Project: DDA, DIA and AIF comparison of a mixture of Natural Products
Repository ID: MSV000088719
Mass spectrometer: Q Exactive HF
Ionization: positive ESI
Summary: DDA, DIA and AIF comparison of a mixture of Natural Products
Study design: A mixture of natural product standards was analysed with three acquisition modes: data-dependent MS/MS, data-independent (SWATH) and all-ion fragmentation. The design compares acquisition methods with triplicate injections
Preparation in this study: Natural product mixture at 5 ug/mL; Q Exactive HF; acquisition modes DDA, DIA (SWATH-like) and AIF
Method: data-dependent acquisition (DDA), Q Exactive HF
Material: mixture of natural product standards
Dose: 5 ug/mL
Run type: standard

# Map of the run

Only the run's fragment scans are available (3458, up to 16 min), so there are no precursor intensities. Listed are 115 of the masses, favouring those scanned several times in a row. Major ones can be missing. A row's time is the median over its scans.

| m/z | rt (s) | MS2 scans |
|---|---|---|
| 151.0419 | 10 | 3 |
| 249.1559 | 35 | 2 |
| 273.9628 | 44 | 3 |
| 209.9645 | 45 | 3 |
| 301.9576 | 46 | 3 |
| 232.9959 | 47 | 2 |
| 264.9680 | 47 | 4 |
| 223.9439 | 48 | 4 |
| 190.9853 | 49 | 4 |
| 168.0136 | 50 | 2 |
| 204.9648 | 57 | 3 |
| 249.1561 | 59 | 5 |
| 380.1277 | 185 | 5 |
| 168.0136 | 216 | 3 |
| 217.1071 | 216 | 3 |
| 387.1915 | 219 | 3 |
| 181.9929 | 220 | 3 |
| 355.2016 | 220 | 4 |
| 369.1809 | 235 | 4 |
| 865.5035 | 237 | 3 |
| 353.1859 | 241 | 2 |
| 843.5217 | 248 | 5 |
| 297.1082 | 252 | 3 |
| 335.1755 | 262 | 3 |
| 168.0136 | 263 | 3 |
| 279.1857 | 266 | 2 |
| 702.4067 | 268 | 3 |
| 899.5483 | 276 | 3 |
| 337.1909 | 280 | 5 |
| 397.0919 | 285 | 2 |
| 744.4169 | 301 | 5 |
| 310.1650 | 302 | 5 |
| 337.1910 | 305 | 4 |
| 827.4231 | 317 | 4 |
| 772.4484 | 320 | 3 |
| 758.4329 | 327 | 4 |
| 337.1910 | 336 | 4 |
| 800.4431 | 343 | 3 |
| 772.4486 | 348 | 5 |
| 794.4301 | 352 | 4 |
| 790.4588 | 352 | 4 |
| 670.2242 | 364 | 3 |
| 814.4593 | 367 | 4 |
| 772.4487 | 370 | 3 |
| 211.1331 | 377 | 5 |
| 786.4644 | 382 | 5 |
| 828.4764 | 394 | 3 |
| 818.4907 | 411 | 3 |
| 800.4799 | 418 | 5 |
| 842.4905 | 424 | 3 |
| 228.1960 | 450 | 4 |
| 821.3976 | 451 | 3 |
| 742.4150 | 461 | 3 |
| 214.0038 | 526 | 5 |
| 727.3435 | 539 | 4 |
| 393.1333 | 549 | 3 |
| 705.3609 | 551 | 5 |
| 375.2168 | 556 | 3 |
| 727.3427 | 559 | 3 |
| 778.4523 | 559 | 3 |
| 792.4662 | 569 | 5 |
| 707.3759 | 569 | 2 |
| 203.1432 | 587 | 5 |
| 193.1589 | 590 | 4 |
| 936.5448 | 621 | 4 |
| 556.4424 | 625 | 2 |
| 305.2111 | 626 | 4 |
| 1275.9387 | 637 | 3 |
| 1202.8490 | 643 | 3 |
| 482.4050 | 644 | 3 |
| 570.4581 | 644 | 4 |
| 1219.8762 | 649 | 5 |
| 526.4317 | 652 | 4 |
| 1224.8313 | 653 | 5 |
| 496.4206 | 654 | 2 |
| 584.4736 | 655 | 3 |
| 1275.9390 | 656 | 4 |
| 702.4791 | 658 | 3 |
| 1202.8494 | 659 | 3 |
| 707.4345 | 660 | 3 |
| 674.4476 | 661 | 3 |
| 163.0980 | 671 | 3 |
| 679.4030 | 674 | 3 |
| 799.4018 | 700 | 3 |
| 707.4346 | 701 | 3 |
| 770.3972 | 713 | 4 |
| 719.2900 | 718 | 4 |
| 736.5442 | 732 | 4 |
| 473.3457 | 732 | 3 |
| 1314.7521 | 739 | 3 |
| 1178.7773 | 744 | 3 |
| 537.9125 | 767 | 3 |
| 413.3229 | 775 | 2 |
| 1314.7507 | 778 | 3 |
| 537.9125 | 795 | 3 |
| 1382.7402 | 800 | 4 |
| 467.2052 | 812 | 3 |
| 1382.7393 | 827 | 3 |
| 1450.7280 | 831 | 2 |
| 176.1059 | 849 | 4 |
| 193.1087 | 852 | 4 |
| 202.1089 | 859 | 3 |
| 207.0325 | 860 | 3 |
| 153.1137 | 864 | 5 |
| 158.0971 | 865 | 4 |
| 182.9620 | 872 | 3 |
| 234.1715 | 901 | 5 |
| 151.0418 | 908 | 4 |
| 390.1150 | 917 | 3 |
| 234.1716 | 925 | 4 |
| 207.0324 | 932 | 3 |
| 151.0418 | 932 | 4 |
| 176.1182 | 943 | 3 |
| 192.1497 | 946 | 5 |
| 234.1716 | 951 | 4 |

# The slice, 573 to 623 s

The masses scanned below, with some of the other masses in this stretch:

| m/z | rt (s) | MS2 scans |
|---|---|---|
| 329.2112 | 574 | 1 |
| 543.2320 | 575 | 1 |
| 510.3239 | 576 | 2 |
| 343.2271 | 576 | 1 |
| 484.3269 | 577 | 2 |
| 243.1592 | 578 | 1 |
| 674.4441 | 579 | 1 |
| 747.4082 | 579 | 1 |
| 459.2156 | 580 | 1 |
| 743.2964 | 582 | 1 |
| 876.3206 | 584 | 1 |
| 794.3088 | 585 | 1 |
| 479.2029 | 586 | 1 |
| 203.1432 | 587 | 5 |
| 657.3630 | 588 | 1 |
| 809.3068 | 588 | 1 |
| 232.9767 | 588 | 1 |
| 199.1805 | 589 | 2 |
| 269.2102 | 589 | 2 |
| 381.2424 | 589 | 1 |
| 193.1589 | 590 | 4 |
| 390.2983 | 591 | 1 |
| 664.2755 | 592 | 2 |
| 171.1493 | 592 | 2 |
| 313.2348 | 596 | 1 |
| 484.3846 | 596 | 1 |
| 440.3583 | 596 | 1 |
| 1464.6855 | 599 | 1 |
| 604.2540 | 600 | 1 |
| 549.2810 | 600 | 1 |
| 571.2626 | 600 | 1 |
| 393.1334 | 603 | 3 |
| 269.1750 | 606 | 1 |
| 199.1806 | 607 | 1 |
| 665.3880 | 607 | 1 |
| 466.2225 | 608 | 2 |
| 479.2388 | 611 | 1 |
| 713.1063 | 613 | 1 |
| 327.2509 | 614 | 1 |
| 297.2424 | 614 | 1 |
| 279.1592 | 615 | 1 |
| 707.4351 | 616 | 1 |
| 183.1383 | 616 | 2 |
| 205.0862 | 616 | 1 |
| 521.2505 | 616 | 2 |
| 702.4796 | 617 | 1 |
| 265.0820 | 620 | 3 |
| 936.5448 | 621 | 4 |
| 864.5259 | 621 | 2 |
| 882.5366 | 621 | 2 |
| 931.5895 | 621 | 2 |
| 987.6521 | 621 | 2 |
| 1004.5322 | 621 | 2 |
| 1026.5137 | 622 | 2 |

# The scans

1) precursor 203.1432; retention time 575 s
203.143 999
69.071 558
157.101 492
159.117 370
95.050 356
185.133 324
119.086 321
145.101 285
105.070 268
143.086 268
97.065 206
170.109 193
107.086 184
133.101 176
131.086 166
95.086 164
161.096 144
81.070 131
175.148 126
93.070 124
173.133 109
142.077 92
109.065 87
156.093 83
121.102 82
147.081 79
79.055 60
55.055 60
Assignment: The ion is C14H19O+. (p = 1.00).
Peaks: 203.143: C14H19O+ precursor; 185.133: C14H17+; 175.148: C13H19+; 173.133: C13H17+; 170.109: C13H14+•; 161.096: C11H13O+; 159.117: C12H15+; 157.101: C12H13+; 156.093: C12H12+•; 147.081: C10H11O+; 145.101: C11H13+; 143.086: C11H11+; 142.077: C11H10+•; 133.101: C10H13+; 131.086: C10H11+; 121.102: C9H13+; 119.086: C9H11+; 109.065: C7H9O+; 107.086: C8H11+; 105.070: C8H9+; 97.065: C6H9O+; 95.086: C7H11+; 95.050: C6H7O+; 93.070: C7H9+; 81.070: C6H9+; 79.055: C6H7+; 69.071: C5H9+; 55.055: C4H7+

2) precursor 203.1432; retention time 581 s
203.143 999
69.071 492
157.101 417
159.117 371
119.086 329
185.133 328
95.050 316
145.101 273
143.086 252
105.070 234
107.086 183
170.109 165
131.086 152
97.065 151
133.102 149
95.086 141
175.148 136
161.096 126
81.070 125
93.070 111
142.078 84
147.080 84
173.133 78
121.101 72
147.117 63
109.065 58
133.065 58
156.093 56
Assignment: The ion is C14H19O+. (p = 1.00).
Peaks: 203.143: C14H19O+ precursor; 185.133: C14H17+; 175.148: C13H19+; 173.133: C13H17+; 170.109: C13H14+•; 161.096: C11H13O+; 159.117: C12H15+; 157.101: C12H13+; 156.093: C12H12+•; 147.117: C11H15+; 147.080: C10H11O+; 145.101: C11H13+; 143.086: C11H11+; 142.078: C11H10+•; 133.102: C10H13+; 133.065: C9H9O+; 131.086: C10H11+; 121.101: C9H13+; 119.086: C9H11+; 109.065: C7H9O+; 107.086: C8H11+; 105.070: C8H9+; 97.065: C6H9O+; 95.086: C7H11+; 95.050: C6H7O+; 93.070: C7H9+; 81.070: C6H9+; 69.071: C5H9+

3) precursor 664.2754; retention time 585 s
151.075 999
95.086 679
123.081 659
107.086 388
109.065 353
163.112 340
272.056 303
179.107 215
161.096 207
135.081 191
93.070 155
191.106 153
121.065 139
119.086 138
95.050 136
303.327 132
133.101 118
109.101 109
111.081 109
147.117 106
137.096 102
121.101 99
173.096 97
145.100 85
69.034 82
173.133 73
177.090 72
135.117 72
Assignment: The ion is C36H42NO11+. (p = 0.93).
Peaks: 272.056: C14H10NO5+; 191.106: C12H15O2+; 179.107: C11H15O2+; 173.133: C13H17+; 173.096: C12H13O+; 163.112: C11H15O+; 161.096: C11H13O+; 151.075: C9H11O2+; 147.117: C11H15+; 145.100: C11H13+; 137.096: C9H13O+; 135.117: C10H15+; 135.081: C9H11O+; 133.101: C10H13+; 123.081: C8H11O+; 121.101: C9H13+; 121.065: C8H9O+; 119.086: C9H11+; 111.081: C7H11O+; 109.101: C8H13+; 109.065: C7H9O+; 107.086: C8H11+; 95.086: C7H11+; 95.050: C6H7O+; 93.070: C7H9+; 69.034: C4H5O+

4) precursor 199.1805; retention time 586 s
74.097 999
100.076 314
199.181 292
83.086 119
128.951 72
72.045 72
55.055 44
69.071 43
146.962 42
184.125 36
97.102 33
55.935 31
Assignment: C11H23N2O+; most likely C11H22N2O as [M+H]+. No structure assigned. (p = 0.94). Likely class: Organic carbonic acids and derivatives.
Peaks: 199.181: C11H23N2O+ precursor; 100.076: C5H10NO+; 83.086: C6H11+; 74.097: C4H12N+; 72.045: C3H6NO+; 69.071: C5H9+; 55.055: C4H7+
Ranked candidates for C11H22N2O [M+H]+: 3-cyclohexyl-1,1-diethylurea, CCN(CC)C(=O)NC1CCCCC1, p=0.20; other, p=0.80

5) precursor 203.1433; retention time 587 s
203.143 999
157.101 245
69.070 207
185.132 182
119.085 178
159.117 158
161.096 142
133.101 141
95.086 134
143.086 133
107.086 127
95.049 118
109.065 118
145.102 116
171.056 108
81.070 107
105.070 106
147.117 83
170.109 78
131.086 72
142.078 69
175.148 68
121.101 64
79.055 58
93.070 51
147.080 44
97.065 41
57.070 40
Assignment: The ion is C14H19O+. (p = 1.00).
Peaks: 203.143: C14H19O+ precursor; 185.132: C14H17+; 175.148: C13H19+; 170.109: C13H14+•; 161.096: C11H13O+; 159.117: C12H15+; 157.101: C12H13+; 147.117: C11H15+; 147.080: C10H11O+; 145.102: C11H13+; 143.086: C11H11+; 142.078: C11H10+•; 133.101: C10H13+; 131.086: C10H11+; 121.101: C9H13+; 119.085: C9H11+; 109.065: C7H9O+; 107.086: C8H11+; 105.070: C8H9+; 97.065: C6H9O+; 95.086: C7H11+; 95.049: C6H7O+; 93.070: C7H9+; 81.070: C6H9+; 79.055: C6H7+; 69.070: C5H9+; 57.070: C4H9+

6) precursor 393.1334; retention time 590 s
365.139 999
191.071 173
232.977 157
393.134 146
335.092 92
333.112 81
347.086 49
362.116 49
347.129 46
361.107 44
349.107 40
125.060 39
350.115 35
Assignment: The ion is C23H21O6+. (p = 1.00). Likely class: Isoflavonoids.
Peaks: 393.134: C23H21O6+ precursor; 365.139: C22H21O5+; 361.107: C22H17O5+; 347.129: C22H19O4+; 335.092: C20H15O5+; 333.112: C21H17O4+; 191.071: C11H11O3+

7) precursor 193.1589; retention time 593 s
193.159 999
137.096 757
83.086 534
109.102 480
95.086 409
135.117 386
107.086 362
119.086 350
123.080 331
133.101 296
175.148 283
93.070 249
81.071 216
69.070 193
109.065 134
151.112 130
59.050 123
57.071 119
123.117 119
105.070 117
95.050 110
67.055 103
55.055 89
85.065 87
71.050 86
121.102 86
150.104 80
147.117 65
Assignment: C13H21O+; most likely C13H20O as [M+H]+. No structure assigned. (p = 0.80).
Peaks: 193.159: C13H21O+ precursor; 175.148: C13H19+; 151.112: C10H15O+; 150.104: C10H14O+•; 147.117: C11H15+; 137.096: C9H13O+; 135.117: C10H15+; 133.101: C10H13+; 123.117: C9H15+; 123.080: C8H11O+; 121.102: C9H13+; 119.086: C9H11+; 109.102: C8H13+; 109.065: C7H9O+; 107.086: C8H11+; 105.070: C8H9+; 95.086: C7H11+; 95.050: C6H7O+; 93.070: C7H9+; 85.065: C5H9O+; 83.086: C6H11+; 81.071: C6H9+; 71.050: C4H7O+; 69.070: C5H9+; 67.055: C5H7+; 59.050: C3H7O+; 57.071: C4H9+; 55.055: C4H7+
Ranked candidates for C13H20O [M+H]+: beta-ionone, CC(=O)C=CC1=C(C)CCCC1(C)C, p=0.29; 2-methyl-3-(2,6,6-trimethylcyclohex-2-en-1-yl)prop-2-enal, CC(C=O)=CC1C(C)=CCCC1(C)C, p=0.04; 3a,6-dimethyl-6a-propan-2-yl-3,4-dihydro-1H-pentalen-2-one, CC1=CCC2(C)CC(=O)CC12C(C)C, p=0.04; CC(C)=C1CCC2(C)CC(=O)CC12C, p=0.03; other, p=0.60

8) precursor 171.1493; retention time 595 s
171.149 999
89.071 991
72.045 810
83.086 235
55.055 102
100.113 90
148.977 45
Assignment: C9H19N2O+; most likely C9H18N2O as [M+H]+. No structure assigned. (p = 0.90).
Peaks: 171.149: C9H19N2O+ precursor; 100.113: C6H14N+; 89.071: C3H9N2O+; 83.086: C6H11+; 72.045: C3H6NO+; 55.055: C4H7+
Ranked candidates for C9H18N2O [M+H]+: 3-Cyclohexyl-1,1-dimethylurea, CN(C)C(=O)NC1CCCCC1, p=0.14; other, p=0.86

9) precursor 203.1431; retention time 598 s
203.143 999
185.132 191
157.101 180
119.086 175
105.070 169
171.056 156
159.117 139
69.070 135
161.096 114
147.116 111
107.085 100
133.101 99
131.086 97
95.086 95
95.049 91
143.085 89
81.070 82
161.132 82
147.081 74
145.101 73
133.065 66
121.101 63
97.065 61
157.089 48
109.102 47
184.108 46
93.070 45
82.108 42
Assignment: The ion is C14H19O+. (p = 1.00).
Peaks: 203.143: C14H19O+ precursor; 185.132: C14H17+; 161.132: C12H17+; 161.096: C11H13O+; 159.117: C12H15+; 157.101: C12H13+; 147.116: C11H15+; 147.081: C10H11O+; 145.101: C11H13+; 143.085: C11H11+; 133.101: C10H13+; 133.065: C9H9O+; 131.086: C10H11+; 121.101: C9H13+; 119.086: C9H11+; 109.102: C8H13+; 107.085: C8H11+; 105.070: C8H9+; 97.065: C6H9O+; 95.086: C7H11+; 95.049: C6H7O+; 93.070: C7H9+; 81.070: C6H9+; 69.070: C5H9+

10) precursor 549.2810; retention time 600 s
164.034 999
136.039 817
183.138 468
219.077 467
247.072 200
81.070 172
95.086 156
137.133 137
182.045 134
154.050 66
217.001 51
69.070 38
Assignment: Putatively Antimycin A (C28H40N2O9, [M+H]+): C1(C)OC(=O)C(CCCCCC)C(OC(=O)CC(C)C)C(C)OC(=O)C1NC(=O)c1cccc(NC=O)c1O. (Organic acids and derivatives > Carboxylic acids and derivatives).
Peaks: 247.072: C12H11N2O4+; 219.077: C11H11N2O3+; 183.138: C11H19O2+; 182.045: C8H8NO4+; 164.034: C8H6NO3+ (*C(=O)c1cccc(NC=O)c1O); 154.050: C7H8NO3+; 137.133: C10H17+; 136.039: C7H6NO2+ (*c1cccc(NC=O)c1O); 95.086: C7H11+; 81.070: C6H9+

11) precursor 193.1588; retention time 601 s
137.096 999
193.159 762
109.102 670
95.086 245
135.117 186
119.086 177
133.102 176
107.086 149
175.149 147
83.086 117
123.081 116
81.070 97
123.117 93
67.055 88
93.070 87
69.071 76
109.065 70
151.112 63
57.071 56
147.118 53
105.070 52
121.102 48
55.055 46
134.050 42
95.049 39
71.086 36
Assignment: C13H21O+; most likely C13H20O as [M+H]+. No structure assigned. (p = 0.79).
Peaks: 193.159: C13H21O+ precursor; 175.149: C13H19+; 151.112: C10H15O+; 147.118: C11H15+; 137.096: C9H13O+; 135.117: C10H15+; 133.102: C10H13+; 123.117: C9H15+; 123.081: C8H11O+; 121.102: C9H13+; 119.086: C9H11+; 109.102: C8H13+; 109.065: C7H9O+; 107.086: C8H11+; 105.070: C8H9+; 95.086: C7H11+; 93.070: C7H9+; 83.086: C6H11+; 81.070: C6H9+; 69.071: C5H9+; 67.055: C5H7+; 57.071: C4H9+; 55.055: C4H7+
Ranked candidates for C13H20O [M+H]+: beta-ionone, CC(=O)C=CC1=C(C)CCCC1(C)C, p=0.29; 2-methyl-3-(2,6,6-trimethylcyclohex-2-en-1-yl)prop-2-enal, CC(C=O)=CC1C(C)=CCCC1(C)C, p=0.04; 3a,6-dimethyl-6a-propan-2-yl-3,4-dihydro-1H-pentalen-2-one, CC1=CCC2(C)CC(=O)CC12C(C)C, p=0.04; CC(C)=C1CCC2(C)CC(=O)CC12C, p=0.03; other, p=0.60

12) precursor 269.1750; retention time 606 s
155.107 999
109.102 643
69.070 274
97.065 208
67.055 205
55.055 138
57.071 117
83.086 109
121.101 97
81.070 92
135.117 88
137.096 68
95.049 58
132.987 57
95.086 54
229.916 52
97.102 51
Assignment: C15H25O4+; most likely C15H24O4 as [M+H]+. No structure assigned. (p = 0.83).
Peaks: 155.107: C9H15O2+; 137.096: C9H13O+; 135.117: C10H15+; 121.101: C9H13+; 109.102: C8H13+; 97.102: C7H13+; 97.065: C6H9O+; 95.086: C7H11+; 95.049: C6H7O+; 83.086: C6H11+; 81.070: C6H9+; 69.070: C5H9+; 67.055: C5H7+; 57.071: C4H9+; 55.055: C4H7+

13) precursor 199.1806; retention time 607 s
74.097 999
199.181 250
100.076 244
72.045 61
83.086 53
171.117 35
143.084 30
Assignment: C11H23N2O+; most likely C11H22N2O as [M+H]+. No structure assigned. (p = 0.96). Likely class: Organic carbonic acids and derivatives.
Peaks: 199.181: C11H23N2O+ precursor; 100.076: C5H10NO+; 83.086: C6H11+; 74.097: C4H12N+; 72.045: C3H6NO+
Ranked candidates for C11H22N2O [M+H]+: 3-cyclohexyl-1,1-diethylurea, CCN(CC)C(=O)NC1CCCCC1, p=0.20; other, p=0.80

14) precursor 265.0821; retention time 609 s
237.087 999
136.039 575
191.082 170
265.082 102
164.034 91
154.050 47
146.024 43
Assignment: The ion is C12H13N2O5+. Possibly formed in the source. (p = 0.99).
Peaks: 265.082: C12H13N2O5+ precursor; 237.087: C11H13N2O4+; 191.082: C10H11N2O2+; 164.034: C8H6NO3+; 154.050: C7H8NO3+; 136.039: C7H6NO2+

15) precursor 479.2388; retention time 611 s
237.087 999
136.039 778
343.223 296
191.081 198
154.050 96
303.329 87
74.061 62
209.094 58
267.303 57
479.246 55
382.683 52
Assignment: C24H35N2O8+; most likely C24H34N2O8 as [M+H]+. No structure assigned. (p = 0.98). Likely class: Carboxylic acids and derivatives.
Peaks: 343.223: C17H31N2O5+; 237.087: C11H13N2O4+; 191.081: C10H11N2O2+; 154.050: C7H8NO3+; 136.039: C7H6NO2+; 74.061: C3H8NO+

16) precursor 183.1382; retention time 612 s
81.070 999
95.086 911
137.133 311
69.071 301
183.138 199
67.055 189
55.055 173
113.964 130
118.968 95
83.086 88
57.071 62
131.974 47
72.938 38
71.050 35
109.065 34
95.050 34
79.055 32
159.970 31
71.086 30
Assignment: The ion is C11H19O2+. (p = 1.00).
Peaks: 183.138: C11H19O2+ precursor; 137.133: C10H17+; 95.086: C7H11+; 83.086: C6H11+; 81.070: C6H9+; 69.071: C5H9+; 67.055: C5H7+; 57.071: C4H9+; 55.055: C4H7+

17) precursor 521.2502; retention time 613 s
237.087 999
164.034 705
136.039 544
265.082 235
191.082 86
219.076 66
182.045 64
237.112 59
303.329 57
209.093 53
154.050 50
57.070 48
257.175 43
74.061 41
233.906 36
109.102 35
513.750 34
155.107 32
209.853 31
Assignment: C26H36N2O9, [M+H]+: Antimycin A3 or an isomer (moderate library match). C(=O)(NC1C(=O)OC(C)C(OC(=O)CC(C)C)C(CCCC)C(=O)OC1C)c1cccc(NC=O)c1O. Belongs to Benzenoids > Benzene and substituted derivatives.
Peaks: 265.082: C12H13N2O5+; 237.087: C11H13N2O4+; 219.076: C11H11N2O3+; 209.093: C10H13N2O3+; 191.082: C10H11N2O2+; 182.045: C8H8NO4+; 164.034: C8H6NO3+; 155.107: C9H15O2+; 154.050: C7H8NO3+; 136.039: C7H6NO2+; 109.102: C8H13+; 74.061: C3H8NO+

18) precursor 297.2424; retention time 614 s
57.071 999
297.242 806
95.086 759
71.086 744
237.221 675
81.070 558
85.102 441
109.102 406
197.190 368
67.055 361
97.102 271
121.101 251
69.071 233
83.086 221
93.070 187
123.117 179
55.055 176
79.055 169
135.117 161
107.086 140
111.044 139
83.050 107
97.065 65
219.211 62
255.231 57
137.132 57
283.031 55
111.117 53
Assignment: The ion is C18H33O3+. (p = 1.00).
Peaks: 297.242: C18H33O3+ precursor; 255.231: C16H31O2+; 237.221: C16H29O+; 219.211: C16H27+; 197.190: C13H25O+; 137.132: C10H17+; 135.117: C10H15+; 123.117: C9H15+; 121.101: C9H13+; 111.117: C8H15+; 111.044: C6H7O2+; 109.102: C8H13+; 107.086: C8H11+; 97.102: C7H13+; 97.065: C6H9O+; 95.086: C7H11+; 93.070: C7H9+; 85.102: C6H13+; 83.086: C6H11+; 83.050: C5H7O+; 81.070: C6H9+; 79.055: C6H7+; 71.086: C5H11+; 69.071: C5H9+; 67.055: C5H7+; 57.071: C4H9+; 55.055: C4H7+

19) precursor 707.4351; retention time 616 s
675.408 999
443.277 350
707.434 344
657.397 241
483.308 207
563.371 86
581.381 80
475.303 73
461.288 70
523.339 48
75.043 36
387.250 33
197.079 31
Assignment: C37H64NaO11+; most likely C37H64O11 as [M+Na]+. No structure assigned. (p = 1.00). Likely class: Fatty Acyls.
Peaks: 707.434: C37H64NaO11+ precursor; 675.408: C36H60NaO10+; 483.308: C28H44NaO5+; 475.303: C26H44NaO6+; 461.288: C25H42NaO6+; 443.277: C25H40NaO5+

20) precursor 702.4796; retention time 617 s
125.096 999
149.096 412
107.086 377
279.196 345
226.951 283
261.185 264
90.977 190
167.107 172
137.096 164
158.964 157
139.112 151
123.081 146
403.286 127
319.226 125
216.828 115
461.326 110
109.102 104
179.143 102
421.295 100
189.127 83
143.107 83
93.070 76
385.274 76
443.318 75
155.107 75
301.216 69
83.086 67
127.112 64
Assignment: Elutes with scan 19, and the two masses fit one molecule, C37H64O11, as [M+Na]+ there and [M+NH4]+ here. That would make the ion C37H68NO11+.
Peaks: 421.295: C25H41O5+; 385.274: C25H37O3+; 319.226: C20H31O3+; 301.216: C20H29O2+; 279.196: C17H27O3+; 261.185: C17H25O2+; 189.127: C13H17O+; 179.143: C12H19O+; 167.107: C10H15O2+; 155.107: C9H15O2+; 149.096: C10H13O+; 143.107: C8H15O2+; 139.112: C9H15O+; 137.096: C9H13O+; 127.112: C8H15O+; 125.096: C8H13O+; 123.081: C8H11O+; 109.102: C8H13+; 107.086: C8H11+; 93.070: C7H9+; 83.086: C6H11+
Ranked candidates for C37H64O11 [M+NH4]+: CCC1(C2OC(C3OC(O)(CO)C(C)CC3C)CC2C)CCC(C2(C)CCC3(CC(O)C(C)C(C(C)C(OC)C(C)C(=O)OC)O3)O2)O1, p=0.12; CCC1(C2OC(C3OC(CO)(OC)C(C)CC3C)CC2C)CCC(C2(C)CCC3(CC(O)C(C)C(C(C)C(OC)C(C)C(=O)O)O3)O2)O1, p=0.04; CCC1(C2CCC(CC)(C3OC(C4OC(O)(CO)C(C)CC4C)CC3C)O2)CCC2(CC(O)C(C)C(C(C)C(OC)C(C)C(=O)O)O2)O1, p=0.03; other, p=0.81

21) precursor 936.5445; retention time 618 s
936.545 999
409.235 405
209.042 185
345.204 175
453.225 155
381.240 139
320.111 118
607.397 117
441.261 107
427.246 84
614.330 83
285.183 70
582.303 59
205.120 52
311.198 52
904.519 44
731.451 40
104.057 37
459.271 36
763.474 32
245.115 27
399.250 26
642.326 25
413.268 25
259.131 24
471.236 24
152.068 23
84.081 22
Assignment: The ion is C51H79NNaO13+. (p = 1.00). Likely class: Peptidomimetics.
Peaks: 936.545: C51H79NNaO13+ precursor; 904.519: C50H75NNaO12+; 642.326: C33H49NNaO10+; 614.330: C32H49NNaO9+; 607.397: C36H56NaO6+; 582.303: C31H45NNaO8+; 471.236: C25H36NaO7+; 459.271: C25H40NaO6+; 453.225: C25H34NaO6+; 441.261: C25H38NaO5+; 427.246: C24H36NaO5+; 409.235: C24H34NaO4+; 399.250: C23H36NaO4+; 381.240: C23H34NaO3+; 345.204: C19H30NaO4+; 320.111: C14H19NNaO6+; 311.198: C19H28NaO2+; 285.183: C17H26NaO2+; 259.131: C14H20NaO3+; 245.115: C13H18NaO3+; 209.042: C8H10NaO5+; 205.120: C11H18NaO2+; 152.068: C6H11NNaO2+; 84.081: C5H10N+

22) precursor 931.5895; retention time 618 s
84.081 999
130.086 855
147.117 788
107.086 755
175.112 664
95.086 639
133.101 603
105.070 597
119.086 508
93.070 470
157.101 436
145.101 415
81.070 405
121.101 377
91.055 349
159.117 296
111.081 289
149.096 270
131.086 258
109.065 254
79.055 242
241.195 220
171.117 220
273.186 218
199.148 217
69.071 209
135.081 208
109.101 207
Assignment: [M+NH4]+ of C51H79NO13, probably Rapamycin, COC1CC2CCC(C)C(O)(O2)C(=O)C(=O)N2CCCCC2C(=O)OC(C(C)CC2CCC(O)C(OC)C2)CC(=O)C(C)C=C(C)C(O)C(OC)C(=O)C(C)CC(C)C=CC=CC=C1C. (p = 0.78). Likely class: Peptidomimetics.
Peaks: 273.186: C18H25O2+; 241.195: C18H25+; 199.148: C15H19+; 175.112: C12H15O+; 171.117: C13H15+; 159.117: C12H15+; 157.101: C12H13+; 149.096: C10H13O+; 147.117: C11H15+; 145.101: C11H13+; 135.081: C9H11O+; 133.101: C10H13+; 131.086: C10H11+; 130.086: C6H12NO2+; 121.101: C9H13+; 119.086: C9H11+; 111.081: C7H11O+; 109.101: C8H13+; 109.065: C7H9O+; 107.086: C8H11+; 105.070: C8H9+; 95.086: C7H11+; 93.070: C7H9+; 91.055: C7H7+; 84.081: C5H10N+ tetrahydropyridinium (piperidine type); 81.070: C6H9+; 79.055: C6H7+; 69.071: C5H9+
Ranked candidates for C51H79NO13 [M+NH4]+: Rapamycin, COC1CC2CCC(C)C(O)(O2)C(=O)C(=O)N2CCCCC2C(=O)OC(C(C)CC2CCC(O)C(OC)C2)CC(=O)C(C)C=C(C)C(O)C(OC)C(=O)C(C)CC(C)C=CC=CC=C1C, p=0.78; Seco Rapamycin, COC(CC1CCC(C)C(O)(C(=O)C(=O)N2CCCCC2C(=O)O)O1)C(C)=CC=CC=CC(C)CC(C)C(=O)C(OC)C(O)C(C)=CC(C)C(=O)C=CC(C)CC1CCC(O)C(OC)C1, p=0.04; other, p=0.18

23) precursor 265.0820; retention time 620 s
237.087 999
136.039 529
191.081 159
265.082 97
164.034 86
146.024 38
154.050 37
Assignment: The ion is C12H13N2O5+. Possibly formed in the source. (p = 0.99).
Peaks: 265.082: C12H13N2O5+ precursor; 237.087: C11H13N2O4+; 191.081: C10H11N2O2+; 164.034: C8H6NO3+; 136.039: C7H6NO2+

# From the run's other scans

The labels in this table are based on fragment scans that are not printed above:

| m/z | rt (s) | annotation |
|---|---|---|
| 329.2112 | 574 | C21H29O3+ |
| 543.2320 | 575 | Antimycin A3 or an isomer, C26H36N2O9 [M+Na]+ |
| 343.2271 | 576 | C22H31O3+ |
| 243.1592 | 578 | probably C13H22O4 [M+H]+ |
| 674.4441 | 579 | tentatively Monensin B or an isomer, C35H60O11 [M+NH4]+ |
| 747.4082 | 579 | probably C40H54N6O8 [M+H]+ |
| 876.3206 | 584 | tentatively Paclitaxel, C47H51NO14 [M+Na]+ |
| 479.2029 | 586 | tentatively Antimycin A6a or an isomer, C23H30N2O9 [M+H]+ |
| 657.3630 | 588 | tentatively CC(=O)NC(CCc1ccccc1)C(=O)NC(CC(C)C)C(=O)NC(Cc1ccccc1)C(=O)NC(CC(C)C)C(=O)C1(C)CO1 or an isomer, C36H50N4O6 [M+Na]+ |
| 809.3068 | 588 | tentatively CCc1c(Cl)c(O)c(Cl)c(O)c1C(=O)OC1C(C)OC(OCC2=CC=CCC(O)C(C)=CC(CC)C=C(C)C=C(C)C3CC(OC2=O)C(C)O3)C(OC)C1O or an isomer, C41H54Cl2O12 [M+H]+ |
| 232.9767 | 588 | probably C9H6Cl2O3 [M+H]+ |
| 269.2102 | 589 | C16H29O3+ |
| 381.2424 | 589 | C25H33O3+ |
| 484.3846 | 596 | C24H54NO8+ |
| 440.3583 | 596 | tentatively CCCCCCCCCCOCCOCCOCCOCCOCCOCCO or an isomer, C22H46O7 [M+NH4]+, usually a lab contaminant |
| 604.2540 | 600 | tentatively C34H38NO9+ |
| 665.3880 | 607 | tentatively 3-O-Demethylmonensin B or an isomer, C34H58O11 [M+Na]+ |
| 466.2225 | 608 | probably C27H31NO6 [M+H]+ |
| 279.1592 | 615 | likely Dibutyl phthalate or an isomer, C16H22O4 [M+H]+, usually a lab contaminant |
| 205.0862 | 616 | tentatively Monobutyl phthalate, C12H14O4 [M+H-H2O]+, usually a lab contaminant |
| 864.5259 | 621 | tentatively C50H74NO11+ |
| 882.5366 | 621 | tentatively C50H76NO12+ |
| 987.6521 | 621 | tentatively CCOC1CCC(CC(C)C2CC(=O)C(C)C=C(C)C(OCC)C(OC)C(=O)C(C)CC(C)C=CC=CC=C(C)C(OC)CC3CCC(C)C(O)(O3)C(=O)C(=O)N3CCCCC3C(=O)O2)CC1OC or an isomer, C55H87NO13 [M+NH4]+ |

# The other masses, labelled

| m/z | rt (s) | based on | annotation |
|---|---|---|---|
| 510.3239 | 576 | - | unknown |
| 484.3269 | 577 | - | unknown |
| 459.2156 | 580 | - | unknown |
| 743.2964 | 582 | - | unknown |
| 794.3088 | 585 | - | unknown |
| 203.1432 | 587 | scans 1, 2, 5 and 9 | C14H19O+ |
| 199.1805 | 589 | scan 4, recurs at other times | probably C11H22N2O [M+H]+ (perhaps background, or a peak's tail) |
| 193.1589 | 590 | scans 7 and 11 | probably C13H20O [M+H]+ |
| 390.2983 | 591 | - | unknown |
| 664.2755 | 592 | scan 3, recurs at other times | C36H42NO11+ (perhaps background, or a peak's tail) |
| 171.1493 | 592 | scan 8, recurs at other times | probably C9H18N2O [M+H]+ (perhaps background, or a peak's tail) |
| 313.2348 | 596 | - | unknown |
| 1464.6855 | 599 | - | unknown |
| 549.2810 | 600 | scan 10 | putatively Antimycin A, C28H40N2O9 [M+H]+ |
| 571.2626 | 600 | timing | probably [M+Na]+ of the molecule that gives 549.2810 (putatively Antimycin A) |
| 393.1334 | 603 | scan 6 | C23H21O6+ |
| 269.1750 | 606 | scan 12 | probably C15H24O4 [M+H]+ |
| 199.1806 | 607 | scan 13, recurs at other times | probably C11H22N2O [M+H]+ (perhaps background, or a peak's tail) |
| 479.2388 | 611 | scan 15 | probably C24H34N2O8 [M+H]+ |
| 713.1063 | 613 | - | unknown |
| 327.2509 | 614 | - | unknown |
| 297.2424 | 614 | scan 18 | C18H33O3+ |
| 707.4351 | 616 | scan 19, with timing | probably [M+Na]+ of the molecule that gives 702.4796 (C37H64O11) |
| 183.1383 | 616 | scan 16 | C11H19O2+ |
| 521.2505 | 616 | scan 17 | tentatively Antimycin A3 or an isomer, C26H36N2O9 [M+H]+ |
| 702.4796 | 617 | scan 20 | probably C37H64O11 [M+NH4]+ |
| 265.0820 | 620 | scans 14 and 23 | C12H13N2O5+ |
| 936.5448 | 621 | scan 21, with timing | probably [M+Na]+ of the molecule that gives 931.5895 (likely Rapamycin) |
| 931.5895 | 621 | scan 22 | likely Rapamycin, C51H79NO13 [M+NH4]+ |
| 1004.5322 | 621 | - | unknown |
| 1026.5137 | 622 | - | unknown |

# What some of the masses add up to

- At 600 s, 2 masses probably come from one molecule, putatively Antimycin A (C28H40N2O9): 549.2810 [M+H]+ and 571.2626 [M+Na]+.
- At 617 s, 2 masses probably come from one molecule, C37H64O11: 702.4796 [M+NH4]+ and 707.4351 [M+Na]+.
- At 621 s, 2 masses probably come from one molecule, likely Rapamycin (C51H79NO13): 931.5895 [M+NH4]+ and 936.5448 [M+Na]+.